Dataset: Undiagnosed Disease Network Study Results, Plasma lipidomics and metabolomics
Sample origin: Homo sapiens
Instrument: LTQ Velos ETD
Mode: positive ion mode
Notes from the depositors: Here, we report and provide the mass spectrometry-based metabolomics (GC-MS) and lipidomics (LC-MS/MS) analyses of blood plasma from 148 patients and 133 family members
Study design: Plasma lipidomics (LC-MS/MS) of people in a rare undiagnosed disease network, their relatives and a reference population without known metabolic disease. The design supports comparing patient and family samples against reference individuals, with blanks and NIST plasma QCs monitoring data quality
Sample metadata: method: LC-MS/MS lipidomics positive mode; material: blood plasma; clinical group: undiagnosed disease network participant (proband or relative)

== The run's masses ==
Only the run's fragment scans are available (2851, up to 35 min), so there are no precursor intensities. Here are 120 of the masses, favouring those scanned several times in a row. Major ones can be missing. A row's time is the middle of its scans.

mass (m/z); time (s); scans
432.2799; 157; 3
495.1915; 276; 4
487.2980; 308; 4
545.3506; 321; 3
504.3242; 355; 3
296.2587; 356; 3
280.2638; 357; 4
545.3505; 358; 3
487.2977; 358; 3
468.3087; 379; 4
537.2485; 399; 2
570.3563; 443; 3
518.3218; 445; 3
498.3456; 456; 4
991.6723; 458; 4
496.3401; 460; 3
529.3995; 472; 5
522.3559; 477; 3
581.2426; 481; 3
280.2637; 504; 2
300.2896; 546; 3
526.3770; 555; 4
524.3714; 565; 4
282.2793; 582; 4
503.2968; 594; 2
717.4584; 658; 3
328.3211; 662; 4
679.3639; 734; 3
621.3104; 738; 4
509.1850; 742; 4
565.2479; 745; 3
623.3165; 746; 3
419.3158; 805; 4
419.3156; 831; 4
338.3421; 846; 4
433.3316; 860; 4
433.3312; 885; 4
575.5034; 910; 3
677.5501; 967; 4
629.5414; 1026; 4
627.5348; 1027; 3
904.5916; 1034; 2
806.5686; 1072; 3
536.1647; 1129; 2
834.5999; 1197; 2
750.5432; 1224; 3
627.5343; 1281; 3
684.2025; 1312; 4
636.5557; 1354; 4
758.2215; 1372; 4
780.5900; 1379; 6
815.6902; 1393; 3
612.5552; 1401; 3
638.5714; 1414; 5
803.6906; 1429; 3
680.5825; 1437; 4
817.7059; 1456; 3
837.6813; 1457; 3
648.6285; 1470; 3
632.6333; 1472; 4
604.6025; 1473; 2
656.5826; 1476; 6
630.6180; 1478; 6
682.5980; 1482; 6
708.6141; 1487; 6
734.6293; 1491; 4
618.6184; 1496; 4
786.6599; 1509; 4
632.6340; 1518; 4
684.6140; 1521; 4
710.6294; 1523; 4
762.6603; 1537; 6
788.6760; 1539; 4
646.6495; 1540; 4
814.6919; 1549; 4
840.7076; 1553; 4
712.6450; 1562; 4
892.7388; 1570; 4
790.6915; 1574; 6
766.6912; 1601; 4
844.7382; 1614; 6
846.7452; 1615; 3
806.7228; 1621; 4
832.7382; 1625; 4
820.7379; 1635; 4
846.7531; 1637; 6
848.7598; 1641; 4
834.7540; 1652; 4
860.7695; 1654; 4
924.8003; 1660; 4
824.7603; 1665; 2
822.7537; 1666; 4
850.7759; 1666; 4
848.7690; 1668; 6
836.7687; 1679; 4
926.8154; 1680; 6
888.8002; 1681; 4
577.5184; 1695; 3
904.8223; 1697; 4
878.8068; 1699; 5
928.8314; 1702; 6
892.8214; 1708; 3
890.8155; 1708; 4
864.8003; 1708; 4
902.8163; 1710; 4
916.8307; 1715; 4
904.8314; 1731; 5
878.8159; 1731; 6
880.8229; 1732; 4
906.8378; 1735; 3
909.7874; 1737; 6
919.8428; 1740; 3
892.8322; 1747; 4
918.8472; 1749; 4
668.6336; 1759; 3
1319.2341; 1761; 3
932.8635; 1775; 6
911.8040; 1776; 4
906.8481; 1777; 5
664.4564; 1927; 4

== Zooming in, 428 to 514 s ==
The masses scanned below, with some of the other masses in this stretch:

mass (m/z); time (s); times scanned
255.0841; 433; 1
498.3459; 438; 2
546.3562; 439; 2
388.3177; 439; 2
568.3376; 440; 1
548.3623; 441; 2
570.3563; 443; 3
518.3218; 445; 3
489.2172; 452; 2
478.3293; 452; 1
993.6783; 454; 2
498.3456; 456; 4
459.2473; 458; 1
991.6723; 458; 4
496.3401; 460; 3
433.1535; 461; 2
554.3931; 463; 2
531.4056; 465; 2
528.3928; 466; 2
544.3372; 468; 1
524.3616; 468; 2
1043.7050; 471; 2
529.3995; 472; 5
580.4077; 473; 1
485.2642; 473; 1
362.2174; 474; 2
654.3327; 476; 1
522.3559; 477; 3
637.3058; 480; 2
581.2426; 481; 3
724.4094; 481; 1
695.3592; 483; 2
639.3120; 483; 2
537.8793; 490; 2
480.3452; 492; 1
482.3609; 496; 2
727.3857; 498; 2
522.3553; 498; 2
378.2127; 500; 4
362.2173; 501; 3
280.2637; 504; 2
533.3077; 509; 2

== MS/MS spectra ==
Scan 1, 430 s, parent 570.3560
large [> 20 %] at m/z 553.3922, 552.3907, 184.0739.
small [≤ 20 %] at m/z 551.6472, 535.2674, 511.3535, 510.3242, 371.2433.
Ion formula C30H53NO7P+; adduct and structure open. This scan alone may not settle the call. Much of the strong signal is not assigned to this ion.

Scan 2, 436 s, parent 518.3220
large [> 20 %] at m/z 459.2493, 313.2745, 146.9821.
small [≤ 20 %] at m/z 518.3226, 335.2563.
A weak lead: LPC 16:0, C24H50NO7P, [M+Na]+. (p = 0.64).
Peak formulas, by exact mass:
- 146.9821 = C2H5NaO4P+
- 313.2745 = C19H37O3+
- 459.2493 = C21H41NaO7P+ (loss of C3H9N)
- 518.3226 = C24H50NNaO7P+ (precursor)

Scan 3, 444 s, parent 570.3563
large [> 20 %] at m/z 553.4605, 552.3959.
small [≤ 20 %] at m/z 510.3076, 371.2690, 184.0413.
Ion formula probably C30H53NO7P+. This scan alone may not settle the call. Much of the strong signal is not assigned to this ion.

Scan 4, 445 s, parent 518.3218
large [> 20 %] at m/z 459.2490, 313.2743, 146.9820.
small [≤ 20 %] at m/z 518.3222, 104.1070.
A weak lead: LPC 16:0, C24H50NO7P, [M+Na]+. (p = 0.64).
Peak formulas, by exact mass:
- 104.1070 = C5H14NO+
- 146.9820 = C2H5NaO4P+
- 313.2743 = C19H37O3+
- 459.2490 = C21H41NaO7P+ (loss of C3H9N)
- 518.3222 = C24H50NNaO7P+ (precursor)

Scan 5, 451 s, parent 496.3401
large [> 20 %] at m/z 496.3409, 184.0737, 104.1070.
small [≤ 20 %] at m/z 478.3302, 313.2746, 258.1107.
LPC 16:0, C24H50NO7P, [M+H]+; lysophosphatidylcholine by its class-specific fragments.
Peak formulas, by exact mass:
- 104.1070 = C5H14NO+
- 184.0737 = C5H15NO4P+
- 478.3302 = C24H49NO6P+ (loss of H2O)
- 496.3409 = C24H51NO7P+ (precursor)

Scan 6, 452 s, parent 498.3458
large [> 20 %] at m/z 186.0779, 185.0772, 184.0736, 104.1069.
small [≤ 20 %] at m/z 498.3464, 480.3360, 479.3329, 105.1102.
Ion formula C24H51NO7P+; adduct and structure open. (p = 0.91) Class: Glycerophospholipids. What was isolated is the M+2 isotope of that ion.

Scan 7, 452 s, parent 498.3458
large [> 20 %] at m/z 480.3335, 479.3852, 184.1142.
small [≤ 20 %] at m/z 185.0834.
Ion formula C24H51NO7P+; adduct and structure open. What was isolated is the M+2 isotope of that ion.

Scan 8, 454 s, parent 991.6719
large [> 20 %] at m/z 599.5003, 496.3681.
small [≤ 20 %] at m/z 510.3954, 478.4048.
Elutes with scan 5, and together they fit one molecule, C24H50NO7P, as [M+H]+ there and [2M+H]+ here. The ion is then C48H101N2O14P2+.
Peak formulas, by exact mass:
- 478.4048 = C33H52NO+
- 496.3681 = C25H56NO4P2+
- 510.3954 = C33H52NO3+
- 599.5003 = C34H67N2O6+

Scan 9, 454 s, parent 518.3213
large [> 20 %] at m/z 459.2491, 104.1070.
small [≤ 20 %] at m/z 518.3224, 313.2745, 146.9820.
Likely the lipid LPC 16:0 (C24H50NO7P, [M+Na]+). (p = 0.73).
Peak formulas, by exact mass:
- 104.1070 = C5H14NO+
- 146.9820 = C2H5NaO4P+
- 313.2745 = C19H37O3+
- 459.2491 = C21H41NaO7P+ (loss of C3H9N)
- 518.3224 = C24H50NNaO7P+ (precursor)

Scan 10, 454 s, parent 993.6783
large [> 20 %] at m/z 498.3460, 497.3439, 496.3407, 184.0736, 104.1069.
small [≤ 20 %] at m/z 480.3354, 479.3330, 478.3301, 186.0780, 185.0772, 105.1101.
Ion formula probably C48H101N2O14P2+. What was isolated is the M+2 isotope of that ion. (p = 0.90)

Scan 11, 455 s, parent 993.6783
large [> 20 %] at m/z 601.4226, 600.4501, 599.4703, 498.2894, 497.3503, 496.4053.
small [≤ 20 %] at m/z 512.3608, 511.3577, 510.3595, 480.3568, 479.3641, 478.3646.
Ion formula probably C48H101N2O14P2+. What was isolated is the M+2 isotope of that ion. (p = 0.87)

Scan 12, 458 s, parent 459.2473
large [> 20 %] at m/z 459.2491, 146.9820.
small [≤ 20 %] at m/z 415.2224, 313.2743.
Tentatively C=COP(=O)(O)OCC(O)COC(=O)CCCCCCCCCCCCCCC or a related isomer (C21H41O7P, [M+Na]+). (p = 0.51). Class: Glycerophospholipids.
Possible structures for C21H41O7P [M+Na]+ (probability):
- 25% C=COP(=O)(O)OCC(O)COC(=O)CCCCCCCCCCCCCCC
- 10% CCCCCCCCCCCCCCCC(=O)OCC(O)COP1(=O)OCCO1 (in silico)
- 65% other
Peak formulas, by exact mass:
- 146.9820 = C2H5NaO4P+
- 313.2743 = C19H37O3+ (loss of C2H4NaO4P)
- 415.2224 = C19H37NaO6P+ (loss of C2H4O)
- 459.2491 = C21H41NaO7P+ (precursor)

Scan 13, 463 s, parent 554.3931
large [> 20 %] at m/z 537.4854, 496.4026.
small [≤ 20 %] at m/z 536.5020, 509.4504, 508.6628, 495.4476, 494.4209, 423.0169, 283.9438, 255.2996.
Ion formula probably C26H57N3O7P+. This scan alone may not settle the call.

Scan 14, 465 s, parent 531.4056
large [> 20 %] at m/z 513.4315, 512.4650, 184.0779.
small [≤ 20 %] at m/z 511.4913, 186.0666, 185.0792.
Ion formula probably C33H55O5+. This scan alone may not settle the call. Much of the strong signal is not assigned to this ion.

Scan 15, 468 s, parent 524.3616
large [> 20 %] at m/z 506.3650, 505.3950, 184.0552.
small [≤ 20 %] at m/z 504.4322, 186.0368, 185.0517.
Ion formula C26H53NO7P+; adduct and structure open. What was isolated is the M+2 isotope of that ion.

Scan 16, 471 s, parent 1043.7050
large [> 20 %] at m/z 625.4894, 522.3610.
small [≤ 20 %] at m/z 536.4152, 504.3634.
Ion formula probably C52H105N2O14P2+. This scan alone may not settle the call. Much of the strong signal is not assigned to this ion.

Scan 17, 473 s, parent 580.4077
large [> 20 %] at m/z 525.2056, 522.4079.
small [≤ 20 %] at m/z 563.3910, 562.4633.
Ion formula probably C28H59N3O7P+. This scan alone may not settle the call. Much of the strong signal is not assigned to this ion.

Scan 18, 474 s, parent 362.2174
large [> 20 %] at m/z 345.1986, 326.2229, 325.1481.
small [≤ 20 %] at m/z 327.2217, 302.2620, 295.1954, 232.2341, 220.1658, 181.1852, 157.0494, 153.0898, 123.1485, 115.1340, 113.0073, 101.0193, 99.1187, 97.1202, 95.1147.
Ion formula C17H32NO7+; adduct and structure open. This scan alone may not settle the call.

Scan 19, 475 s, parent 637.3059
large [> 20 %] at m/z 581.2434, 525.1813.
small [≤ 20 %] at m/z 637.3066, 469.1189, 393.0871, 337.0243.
Ion formula probably C33H51O8P2+. This ion alone may not settle the call. (p = 0.69).
Peak formulas, by exact mass:
- 337.0243 = C11H15O8P2+
- 393.0871 = C15H23O8P2+
- 469.1189 = C21H27O8P2+ (loss of C12H24)
- 525.1813 = C25H35O8P2+ (loss of C8H16)
- 581.2434 = C29H43O8P2+ (loss of C4H8)
- 637.3066 = C33H51O8P2+ (precursor)

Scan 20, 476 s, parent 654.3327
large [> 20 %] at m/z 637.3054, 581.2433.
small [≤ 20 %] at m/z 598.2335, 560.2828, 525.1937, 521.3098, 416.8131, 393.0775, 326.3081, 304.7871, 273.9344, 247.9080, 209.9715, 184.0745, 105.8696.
C33H54NO8P2+; most likely C33H50O8P2 as [M+NH4]+. No structure assigned. This scan alone may not settle the call. (p = 0.75).
Possible structures for C33H50O8P2 [M+NH4]+ (probability):
- 28% CC(C)(C)c1ccc(OP2(=O)OCC3(CO2)COP(=O)(Oc2ccc(C(C)(C)C)cc2C(C)(C)C)OC3)c(C(C)(C)C)c1
- 72% other
Peak formulas, by exact mass:
- 209.9715 = C4H6NO5P2+
- 581.2433 = C29H43O8P2+ (loss of C4H11N)
- 637.3054 = C33H51O8P2+ (loss of NH3)

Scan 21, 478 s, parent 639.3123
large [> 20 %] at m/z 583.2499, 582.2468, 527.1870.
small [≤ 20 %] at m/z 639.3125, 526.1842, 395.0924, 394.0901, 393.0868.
Formula candidates: C31H47N2O12+, score 0.13. Losses from the precursor: C4H8 to 583.2499.

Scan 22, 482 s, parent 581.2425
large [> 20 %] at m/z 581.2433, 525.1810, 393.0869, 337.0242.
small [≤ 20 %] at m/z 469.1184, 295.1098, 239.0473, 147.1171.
Formula candidates: C29H43O8P2+, score 0.19. Losses from the precursor: C4H8 to 525.1810. Fragments with one fitting formula: 147.1171 C11H15+.

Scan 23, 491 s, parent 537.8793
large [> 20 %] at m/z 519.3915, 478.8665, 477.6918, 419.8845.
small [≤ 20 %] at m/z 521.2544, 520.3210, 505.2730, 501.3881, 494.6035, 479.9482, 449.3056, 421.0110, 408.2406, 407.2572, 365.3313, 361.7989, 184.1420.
Reads as inorganic or metal-containing ion. This scan alone may not settle the call. (p = 0.78)

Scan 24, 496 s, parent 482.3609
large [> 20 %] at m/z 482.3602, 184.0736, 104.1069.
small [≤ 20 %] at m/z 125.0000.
Likely the lipid LPC O-16:0 (C24H52NO6P, [M+H]+). (p = 0.84).
Peak formulas, by exact mass:
- 104.1069 = C5H14NO+
- 184.0736 = C5H15NO4P+
- 482.3602 = C24H53NO6P+ (precursor)

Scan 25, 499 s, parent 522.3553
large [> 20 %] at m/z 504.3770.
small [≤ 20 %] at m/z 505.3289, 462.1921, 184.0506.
Ion formula C26H53NO7P+; adduct and structure open. This scan alone may not settle the call. Much of the strong signal is not assigned to this ion.

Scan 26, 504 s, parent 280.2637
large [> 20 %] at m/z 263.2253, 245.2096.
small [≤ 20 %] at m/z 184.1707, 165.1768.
Ion formula probably C18H34NO+.

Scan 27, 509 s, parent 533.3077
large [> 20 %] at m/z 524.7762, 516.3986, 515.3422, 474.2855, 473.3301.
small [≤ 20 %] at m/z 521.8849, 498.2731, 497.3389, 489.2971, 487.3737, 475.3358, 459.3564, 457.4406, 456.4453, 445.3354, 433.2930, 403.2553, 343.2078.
Ion formula probably C28H46NaO8+. This scan alone may not settle the call.

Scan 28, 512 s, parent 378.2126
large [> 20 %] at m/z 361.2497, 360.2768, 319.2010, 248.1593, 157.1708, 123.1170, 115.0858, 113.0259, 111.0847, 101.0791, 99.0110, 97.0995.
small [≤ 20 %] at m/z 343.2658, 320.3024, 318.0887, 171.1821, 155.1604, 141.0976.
Ion formula probably C17H32NO8+. This scan alone may not settle the call.

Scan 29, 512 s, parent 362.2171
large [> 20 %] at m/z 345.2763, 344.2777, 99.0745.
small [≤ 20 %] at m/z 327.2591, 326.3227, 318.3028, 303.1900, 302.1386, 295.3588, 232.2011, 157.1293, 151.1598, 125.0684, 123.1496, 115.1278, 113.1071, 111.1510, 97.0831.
Ion formula C17H32NO7+; adduct and structure open. This scan alone may not settle the call.

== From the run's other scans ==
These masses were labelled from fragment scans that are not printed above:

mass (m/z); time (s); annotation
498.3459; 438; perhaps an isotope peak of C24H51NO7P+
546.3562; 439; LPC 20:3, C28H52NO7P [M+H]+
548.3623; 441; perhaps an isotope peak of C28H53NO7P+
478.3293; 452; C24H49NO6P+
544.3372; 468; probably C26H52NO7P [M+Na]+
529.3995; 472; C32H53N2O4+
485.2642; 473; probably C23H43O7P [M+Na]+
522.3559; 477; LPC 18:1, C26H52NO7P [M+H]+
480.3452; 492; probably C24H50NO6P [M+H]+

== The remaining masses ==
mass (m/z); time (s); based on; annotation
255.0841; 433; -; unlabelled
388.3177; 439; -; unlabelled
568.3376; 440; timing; probably [M+Na]+ of the molecule that gives 546.3562 (LPC 20:3)
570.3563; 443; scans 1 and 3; probably C30H53NO7P+ (the spectrum may be mixed)
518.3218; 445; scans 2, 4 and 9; likely LPC 16:0, C24H50NO7P [M+Na]+
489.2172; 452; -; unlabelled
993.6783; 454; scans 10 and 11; perhaps an isotope peak of C48H101N2O14P2+
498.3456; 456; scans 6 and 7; perhaps an isotope peak of C24H51NO7P+
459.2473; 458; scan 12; tentatively C=COP(=O)(O)OCC(O)COC(=O)CCCCCCCCCCCCCCC or an isomer, C21H41O7P [M+Na]+
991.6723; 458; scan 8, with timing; probably [2M+H]+ of the molecule that gives 496.3401 (LPC 16:0)
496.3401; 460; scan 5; LPC 16:0, C24H50NO7P [M+H]+
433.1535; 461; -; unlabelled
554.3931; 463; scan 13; tentatively C26H57N3O7P+
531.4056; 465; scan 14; tentatively C33H55O5+ (the spectrum may be mixed)
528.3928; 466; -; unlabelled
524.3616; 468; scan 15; perhaps an isotope peak of C26H53NO7P+
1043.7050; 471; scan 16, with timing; probably [2M+H]+ of the molecule that gives 544.3372 (C26H52NO7P)
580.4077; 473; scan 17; tentatively C28H59N3O7P+ (the spectrum may be mixed)
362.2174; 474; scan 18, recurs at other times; probably C17H32NO7+ (perhaps background, or a peak's tail)
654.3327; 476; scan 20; probably C33H50O8P2 [M+NH4]+
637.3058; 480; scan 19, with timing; probably [M+H]+ of the molecule that gives 654.3327 (C33H50O8P2)
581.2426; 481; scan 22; unlabelled
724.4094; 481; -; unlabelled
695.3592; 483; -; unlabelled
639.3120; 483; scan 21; unlabelled
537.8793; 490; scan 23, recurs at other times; probably an inorganic or metal-containing ion (perhaps background, or a peak's tail)
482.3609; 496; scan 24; likely LPC O-16:0, C24H52NO6P [M+H]+
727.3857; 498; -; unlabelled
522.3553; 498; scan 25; probably C26H53NO7P+ (the spectrum may be mixed)
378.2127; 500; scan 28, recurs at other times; tentatively C17H32NO8+ (perhaps background, or a peak's tail)
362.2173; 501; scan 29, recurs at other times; probably C17H32NO7+ (perhaps background, or a peak's tail)
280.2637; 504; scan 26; tentatively C18H34NO+
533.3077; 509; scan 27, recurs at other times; tentatively C28H46NaO8+ (perhaps background, or a peak's tail)

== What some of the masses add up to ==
- At 439 s, 2 masses probably come from one molecule, LPC 20:3 (C28H52NO7P): 546.3562 [M+H]+ and 568.3376 [M+Na]+.
- At 460 s, 2 masses probably come from one molecule, LPC 16:0 (C24H50NO7P): 496.3401 [M+H]+ and 991.6723 [2M+H]+.
- At 468 s, 2 masses probably come from one molecule, C26H52NO7P: 544.3372 [M+Na]+ and 1043.7050 [2M+H]+.
- At 476 s, 2 masses probably come from one molecule, C33H50O8P2: 654.3327 [M+NH4]+ and 637.3058 [M+H]+.